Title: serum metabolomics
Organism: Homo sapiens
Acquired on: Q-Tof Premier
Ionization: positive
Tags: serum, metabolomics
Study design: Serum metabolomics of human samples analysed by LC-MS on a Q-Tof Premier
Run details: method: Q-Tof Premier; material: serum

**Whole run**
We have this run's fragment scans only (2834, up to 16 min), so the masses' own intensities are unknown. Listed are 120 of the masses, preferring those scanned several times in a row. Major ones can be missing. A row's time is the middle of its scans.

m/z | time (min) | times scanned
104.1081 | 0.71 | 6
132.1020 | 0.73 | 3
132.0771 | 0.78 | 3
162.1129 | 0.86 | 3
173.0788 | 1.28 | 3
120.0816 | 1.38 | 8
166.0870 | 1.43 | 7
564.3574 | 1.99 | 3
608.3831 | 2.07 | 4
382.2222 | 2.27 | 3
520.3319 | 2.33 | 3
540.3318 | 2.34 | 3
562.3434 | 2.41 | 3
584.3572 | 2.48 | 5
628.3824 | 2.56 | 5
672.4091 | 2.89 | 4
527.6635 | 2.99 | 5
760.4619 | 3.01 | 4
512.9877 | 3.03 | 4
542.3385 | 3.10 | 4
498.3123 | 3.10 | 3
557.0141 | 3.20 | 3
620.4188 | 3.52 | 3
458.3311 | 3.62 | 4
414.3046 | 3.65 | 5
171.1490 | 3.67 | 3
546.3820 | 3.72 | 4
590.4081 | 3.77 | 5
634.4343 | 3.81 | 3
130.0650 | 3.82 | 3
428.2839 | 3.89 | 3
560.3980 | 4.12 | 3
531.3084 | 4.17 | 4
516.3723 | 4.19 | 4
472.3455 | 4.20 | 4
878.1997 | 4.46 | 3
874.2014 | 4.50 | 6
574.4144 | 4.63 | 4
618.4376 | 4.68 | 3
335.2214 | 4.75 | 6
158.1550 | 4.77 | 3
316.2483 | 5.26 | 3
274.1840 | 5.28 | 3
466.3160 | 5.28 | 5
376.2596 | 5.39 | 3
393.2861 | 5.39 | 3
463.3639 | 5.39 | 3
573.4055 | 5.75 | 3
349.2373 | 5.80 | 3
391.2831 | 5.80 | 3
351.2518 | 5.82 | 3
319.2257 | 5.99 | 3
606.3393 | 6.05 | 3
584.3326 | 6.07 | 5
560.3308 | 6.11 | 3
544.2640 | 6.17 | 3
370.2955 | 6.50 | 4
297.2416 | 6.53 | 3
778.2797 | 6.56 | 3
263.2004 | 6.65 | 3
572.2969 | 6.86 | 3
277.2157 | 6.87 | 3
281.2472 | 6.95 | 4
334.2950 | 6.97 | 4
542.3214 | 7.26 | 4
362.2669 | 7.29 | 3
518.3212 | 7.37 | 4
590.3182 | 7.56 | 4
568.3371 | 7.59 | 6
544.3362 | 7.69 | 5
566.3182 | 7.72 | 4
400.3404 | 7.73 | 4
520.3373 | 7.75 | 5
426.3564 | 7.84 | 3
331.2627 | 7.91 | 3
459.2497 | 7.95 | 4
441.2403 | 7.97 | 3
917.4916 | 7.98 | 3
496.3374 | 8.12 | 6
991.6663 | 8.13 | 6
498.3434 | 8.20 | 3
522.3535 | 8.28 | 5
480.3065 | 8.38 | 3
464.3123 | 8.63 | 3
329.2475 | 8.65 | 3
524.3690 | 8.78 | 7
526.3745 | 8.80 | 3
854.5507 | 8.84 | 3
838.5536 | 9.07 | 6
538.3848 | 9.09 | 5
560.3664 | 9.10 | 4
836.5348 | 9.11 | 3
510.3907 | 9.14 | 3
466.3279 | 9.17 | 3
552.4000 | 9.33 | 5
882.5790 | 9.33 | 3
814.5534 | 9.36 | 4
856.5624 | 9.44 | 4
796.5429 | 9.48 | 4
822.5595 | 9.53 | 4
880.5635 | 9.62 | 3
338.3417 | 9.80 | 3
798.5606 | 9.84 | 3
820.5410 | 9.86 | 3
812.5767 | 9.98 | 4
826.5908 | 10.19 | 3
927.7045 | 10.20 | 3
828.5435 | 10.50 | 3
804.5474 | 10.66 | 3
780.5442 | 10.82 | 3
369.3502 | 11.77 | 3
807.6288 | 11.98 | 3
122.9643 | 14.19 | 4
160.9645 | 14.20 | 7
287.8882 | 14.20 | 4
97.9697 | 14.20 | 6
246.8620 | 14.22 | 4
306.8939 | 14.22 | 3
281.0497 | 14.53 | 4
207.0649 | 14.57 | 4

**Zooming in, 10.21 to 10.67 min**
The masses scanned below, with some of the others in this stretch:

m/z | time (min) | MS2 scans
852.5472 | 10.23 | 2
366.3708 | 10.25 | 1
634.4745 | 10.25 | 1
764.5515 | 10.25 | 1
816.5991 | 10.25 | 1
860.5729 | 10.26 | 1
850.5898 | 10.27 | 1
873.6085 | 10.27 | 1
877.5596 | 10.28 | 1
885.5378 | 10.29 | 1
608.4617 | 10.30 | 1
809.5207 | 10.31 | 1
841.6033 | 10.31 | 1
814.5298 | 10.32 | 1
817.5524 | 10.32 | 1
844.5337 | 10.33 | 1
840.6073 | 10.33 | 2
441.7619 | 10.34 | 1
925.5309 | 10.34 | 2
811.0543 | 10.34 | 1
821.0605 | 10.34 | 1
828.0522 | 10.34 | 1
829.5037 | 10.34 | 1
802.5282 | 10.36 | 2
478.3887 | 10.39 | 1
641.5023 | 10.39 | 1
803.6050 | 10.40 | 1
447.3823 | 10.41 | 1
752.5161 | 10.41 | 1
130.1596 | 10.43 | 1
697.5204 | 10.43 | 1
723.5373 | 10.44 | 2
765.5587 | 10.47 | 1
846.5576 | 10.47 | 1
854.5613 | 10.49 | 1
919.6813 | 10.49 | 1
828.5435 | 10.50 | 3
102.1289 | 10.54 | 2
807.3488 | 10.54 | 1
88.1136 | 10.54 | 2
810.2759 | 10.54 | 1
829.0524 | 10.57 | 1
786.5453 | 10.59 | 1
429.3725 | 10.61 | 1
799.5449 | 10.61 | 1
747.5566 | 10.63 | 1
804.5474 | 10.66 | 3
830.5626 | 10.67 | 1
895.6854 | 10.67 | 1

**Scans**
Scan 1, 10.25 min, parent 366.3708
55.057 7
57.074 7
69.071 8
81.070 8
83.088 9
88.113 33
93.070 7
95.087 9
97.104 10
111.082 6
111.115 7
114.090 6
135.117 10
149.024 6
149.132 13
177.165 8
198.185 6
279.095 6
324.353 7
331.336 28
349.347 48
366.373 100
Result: Likely formula C24H47NO ([M+H]+, ion C24H48NO+). Confidence 0.83. Class: Fatty Acyls. This scan alone may not settle the call.
Assigned peaks: 366.373 C24H48NO+ precursor; 349.347 C24H45O+ loss of NH3; 331.336 C24H43+ loss of H2O + NH3; 198.185 C12H24NO+; 177.165 C13H21+; 135.117 C10H15+; 111.082 C7H11O+; 95.087 C7H11+; 93.070 C7H9+; 88.113 C5H14N+; 81.070 C6H9+; 69.071 C5H9+

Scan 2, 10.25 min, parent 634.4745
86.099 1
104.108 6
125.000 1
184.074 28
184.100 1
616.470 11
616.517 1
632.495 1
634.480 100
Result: Likely formula C34H68NO7P ([M+H]+, ion C34H69NO7P+). Confidence 0.98. Class: Glycerophospholipids.
Assigned peaks: 634.480 C34H69NO7P+ precursor; 616.470 C34H67NO6P+ loss of H2O; 184.074 C5H15NO4P+; 125.000 C2H6O4P+; 104.108 C5H14NO+

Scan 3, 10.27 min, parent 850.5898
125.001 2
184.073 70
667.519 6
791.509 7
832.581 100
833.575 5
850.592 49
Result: Best ion formula, uncertain: C48H85NO9P+.

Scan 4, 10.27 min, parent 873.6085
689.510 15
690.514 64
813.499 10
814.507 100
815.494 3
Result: Best ion formula, uncertain: C50H86N2O8P+.

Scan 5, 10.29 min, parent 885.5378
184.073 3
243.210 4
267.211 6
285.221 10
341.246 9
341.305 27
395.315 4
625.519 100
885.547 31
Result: Likely formula C47H81O13P ([M+H]+, ion C47H82O13P+). Confidence 0.97. Class: Glycerophospholipids.
Assigned peaks: 885.547 C47H82O13P+ precursor; 341.305 C21H41O3+; 341.246 C16H38O5P+; 285.221 C20H29O+; 243.210 C18H27+

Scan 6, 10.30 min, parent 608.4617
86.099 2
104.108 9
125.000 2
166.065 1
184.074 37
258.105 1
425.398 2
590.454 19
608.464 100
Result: Level 3: LPC 24:0 | C32H66NO7P | [M+H]+.
Assigned peaks: 608.464 C32H67NO7P+ precursor; 590.454 C32H65NO6P+ loss of H2O; 425.398 C27H53O3+; 184.074 C5H15NO4P+; 125.000 C2H6O4P+; 104.108 C5H14NO+

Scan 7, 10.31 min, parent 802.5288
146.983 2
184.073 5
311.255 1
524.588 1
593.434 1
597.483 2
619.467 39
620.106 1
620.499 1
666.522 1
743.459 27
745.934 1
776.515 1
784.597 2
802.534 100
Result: Probably PC 36:5, C44H78NO8P, as [M+Na]+. Confidence 0.85.
Assigned peaks: 802.534 C44H78NNaO8P+ precursor; 146.983 C2H5NaO4P+

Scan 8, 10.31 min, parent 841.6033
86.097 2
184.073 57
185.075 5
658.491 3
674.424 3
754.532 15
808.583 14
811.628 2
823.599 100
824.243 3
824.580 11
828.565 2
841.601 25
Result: Probably PC 38:5;O, C46H82NO9P, as [M+NH4]+. Confidence 0.76.
Assigned peaks: 841.601 C46H86N2O9P+ precursor; 824.580 C46H83NO9P+ loss of NH3; 823.599 C46H84N2O8P+ loss of H2O; 184.073 C5H15NO4P+

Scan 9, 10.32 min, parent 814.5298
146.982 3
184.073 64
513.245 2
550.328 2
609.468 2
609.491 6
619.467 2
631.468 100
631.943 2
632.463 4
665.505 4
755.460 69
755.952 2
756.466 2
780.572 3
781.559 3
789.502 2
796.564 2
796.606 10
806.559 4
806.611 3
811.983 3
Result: Losses from the precursor: C3H9N to 755.460. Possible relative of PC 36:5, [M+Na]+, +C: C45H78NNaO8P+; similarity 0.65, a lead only.

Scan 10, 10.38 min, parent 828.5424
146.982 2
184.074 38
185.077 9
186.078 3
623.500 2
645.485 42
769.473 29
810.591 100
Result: Best ion formula, uncertain: C46H80NNaO8P+.

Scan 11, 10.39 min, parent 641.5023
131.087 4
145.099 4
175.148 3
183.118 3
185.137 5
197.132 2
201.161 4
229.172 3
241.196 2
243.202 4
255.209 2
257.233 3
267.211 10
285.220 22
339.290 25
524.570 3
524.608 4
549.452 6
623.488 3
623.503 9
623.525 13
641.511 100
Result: Low-mass fragments fit 131.087 C10H11+.

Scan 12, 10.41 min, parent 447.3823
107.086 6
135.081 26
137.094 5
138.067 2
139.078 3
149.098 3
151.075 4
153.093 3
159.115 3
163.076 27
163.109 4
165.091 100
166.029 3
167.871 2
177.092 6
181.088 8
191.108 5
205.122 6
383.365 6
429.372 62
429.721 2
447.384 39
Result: The ion is C29H51O3+. Confidence 1.00. Class: Prenol lipids.
Assigned peaks: 447.384 C29H51O3+ precursor; 429.372 C29H49O2+ loss of H2O; 205.122 C13H17O2+; 191.108 C12H15O2+; 181.088 C10H13O3+; 177.092 C11H13O2+; 165.091 C10H13O2+; 163.076 C10H11O2+; 135.081 C9H11O+; 107.086 C8H11+

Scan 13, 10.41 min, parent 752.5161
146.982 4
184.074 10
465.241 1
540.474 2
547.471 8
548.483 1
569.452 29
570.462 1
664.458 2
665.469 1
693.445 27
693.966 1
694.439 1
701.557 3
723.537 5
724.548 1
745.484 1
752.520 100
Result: Likely formula C40H76NO8P ([M+Na]+, ion C40H76NNaO8P+). Confidence 0.93. Class: Glycerophospholipids.
Assigned peaks: 752.520 C40H76NNaO8P+ precursor; 693.445 C37H67NaO8P+ loss of C3H9N; 540.474 C34H63NNaO2+; 146.982 C2H5NaO4P+

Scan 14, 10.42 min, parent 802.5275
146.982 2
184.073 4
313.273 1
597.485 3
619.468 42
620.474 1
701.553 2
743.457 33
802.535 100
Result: Probably PC 36:5, C44H78NO8P, as [M+Na]+. Confidence 0.86.
Assigned peaks: 802.535 C44H78NNaO8P+ precursor; 146.982 C2H5NaO4P+

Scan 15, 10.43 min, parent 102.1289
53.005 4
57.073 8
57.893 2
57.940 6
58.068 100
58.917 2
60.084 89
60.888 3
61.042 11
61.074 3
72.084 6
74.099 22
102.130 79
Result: Losses from the precursor: C2H4 to 74.099, C3H6 to 60.084.

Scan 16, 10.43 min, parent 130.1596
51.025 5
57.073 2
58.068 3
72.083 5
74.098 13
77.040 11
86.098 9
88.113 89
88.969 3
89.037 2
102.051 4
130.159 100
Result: The ion is C8H20N+. Confidence 1.00. Class: Organonitrogen compounds.
Assigned peaks: 130.159 C8H20N+ precursor; 88.113 C5H14N+ loss of C3H6; 86.098 C5H12N+ loss of C3H8; 74.098 C4H12N+ loss of C4H8

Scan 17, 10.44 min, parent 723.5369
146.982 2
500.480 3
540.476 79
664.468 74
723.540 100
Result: Tentatively the lipid SM 34:2;O2 (C39H77N2O6P, [M+Na]+). Confidence 0.55.
Assigned peaks: 723.540 C39H77N2NaO6P+ precursor; 664.468 C36H68NNaO6P+ loss of C3H9N

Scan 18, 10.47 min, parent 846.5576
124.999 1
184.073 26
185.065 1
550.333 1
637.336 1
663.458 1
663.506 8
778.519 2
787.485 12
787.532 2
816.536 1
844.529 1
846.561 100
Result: Best ion formula, uncertain: C46H82NNaO9P+. Another ion of the same compound would help confirm this. Confidence 0.53.

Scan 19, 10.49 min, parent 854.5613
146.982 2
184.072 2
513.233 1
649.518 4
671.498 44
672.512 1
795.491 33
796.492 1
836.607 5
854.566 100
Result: Likely formula C48H82NO8P ([M+Na]+, ion C48H82NNaO8P+). Confidence 0.90. Class: Glycerophospholipids.
Assigned peaks: 854.566 C48H82NNaO8P+ precursor; 795.491 C45H73NaO8P+ loss of C3H9N

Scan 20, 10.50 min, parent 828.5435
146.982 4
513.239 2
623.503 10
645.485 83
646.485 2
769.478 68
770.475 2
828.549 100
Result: Likely formula C46H80NO8P ([M+Na]+, ion C46H80NNaO8P+). Confidence 0.92. Class: Glycerophospholipids.
Assigned peaks: 828.549 C46H80NNaO8P+ precursor; 769.478 C43H71NaO8P+ loss of C3H9N; 146.982 C2H5NaO4P+

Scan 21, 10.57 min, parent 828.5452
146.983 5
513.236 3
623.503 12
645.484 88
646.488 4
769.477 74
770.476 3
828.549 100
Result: Likely formula C46H80NO8P ([M+Na]+, ion C46H80NNaO8P+). Confidence 0.92.
Assigned peaks: 828.549 C46H80NNaO8P+ precursor; 769.477 C43H71NaO8P+ loss of C3H9N; 146.983 C2H5NaO4P+

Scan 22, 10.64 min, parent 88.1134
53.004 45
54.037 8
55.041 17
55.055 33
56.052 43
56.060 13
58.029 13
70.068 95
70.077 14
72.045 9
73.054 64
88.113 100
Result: Unassigned.

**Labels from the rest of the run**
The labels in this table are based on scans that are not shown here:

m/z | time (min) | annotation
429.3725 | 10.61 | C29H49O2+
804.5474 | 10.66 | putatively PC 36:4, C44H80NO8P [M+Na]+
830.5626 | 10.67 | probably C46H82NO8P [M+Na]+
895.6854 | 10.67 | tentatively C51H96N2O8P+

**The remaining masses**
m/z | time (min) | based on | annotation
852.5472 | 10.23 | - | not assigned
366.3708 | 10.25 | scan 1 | probably C24H47NO [M+H]+
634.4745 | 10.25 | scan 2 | probably C34H68NO7P [M+H]+
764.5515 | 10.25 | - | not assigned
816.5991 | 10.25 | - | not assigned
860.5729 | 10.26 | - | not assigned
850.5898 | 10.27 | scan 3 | tentatively C48H85NO9P+
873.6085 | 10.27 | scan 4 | tentatively C50H86N2O8P+
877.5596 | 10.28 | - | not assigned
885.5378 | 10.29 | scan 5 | probably C47H81O13P [M+H]+
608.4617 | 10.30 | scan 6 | LPC 24:0, C32H66NO7P [M+H]+
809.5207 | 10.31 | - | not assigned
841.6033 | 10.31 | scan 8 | likely PC 38:5;O, C46H82NO9P [M+NH4]+
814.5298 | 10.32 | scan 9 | not assigned
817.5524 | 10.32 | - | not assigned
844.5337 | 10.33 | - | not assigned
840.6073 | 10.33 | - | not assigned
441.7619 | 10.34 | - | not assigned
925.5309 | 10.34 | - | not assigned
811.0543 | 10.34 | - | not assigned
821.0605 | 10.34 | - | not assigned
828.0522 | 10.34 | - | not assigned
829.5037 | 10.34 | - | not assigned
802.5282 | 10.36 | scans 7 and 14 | likely PC 36:5, C44H78NO8P [M+Na]+
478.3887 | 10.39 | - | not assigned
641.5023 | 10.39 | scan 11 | not assigned
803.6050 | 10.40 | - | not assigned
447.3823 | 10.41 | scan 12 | C29H51O3+
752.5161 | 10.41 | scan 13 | probably C40H76NO8P [M+Na]+
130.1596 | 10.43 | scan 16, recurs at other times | C8H20N+ (perhaps background, or a peak's tail)
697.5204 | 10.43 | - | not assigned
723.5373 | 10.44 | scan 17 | tentatively SM 34:2;O2, C39H77N2O6P [M+Na]+
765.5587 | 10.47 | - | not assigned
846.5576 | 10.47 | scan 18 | tentatively C46H82NNaO9P+
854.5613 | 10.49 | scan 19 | probably C48H82NO8P [M+Na]+
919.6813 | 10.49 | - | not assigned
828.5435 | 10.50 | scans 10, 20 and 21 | probably C46H80NO8P [M+Na]+
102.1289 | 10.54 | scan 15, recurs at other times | not assigned (perhaps background, or a peak's tail)
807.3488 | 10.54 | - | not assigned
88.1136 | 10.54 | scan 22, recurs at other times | not assigned (perhaps background, or a peak's tail)
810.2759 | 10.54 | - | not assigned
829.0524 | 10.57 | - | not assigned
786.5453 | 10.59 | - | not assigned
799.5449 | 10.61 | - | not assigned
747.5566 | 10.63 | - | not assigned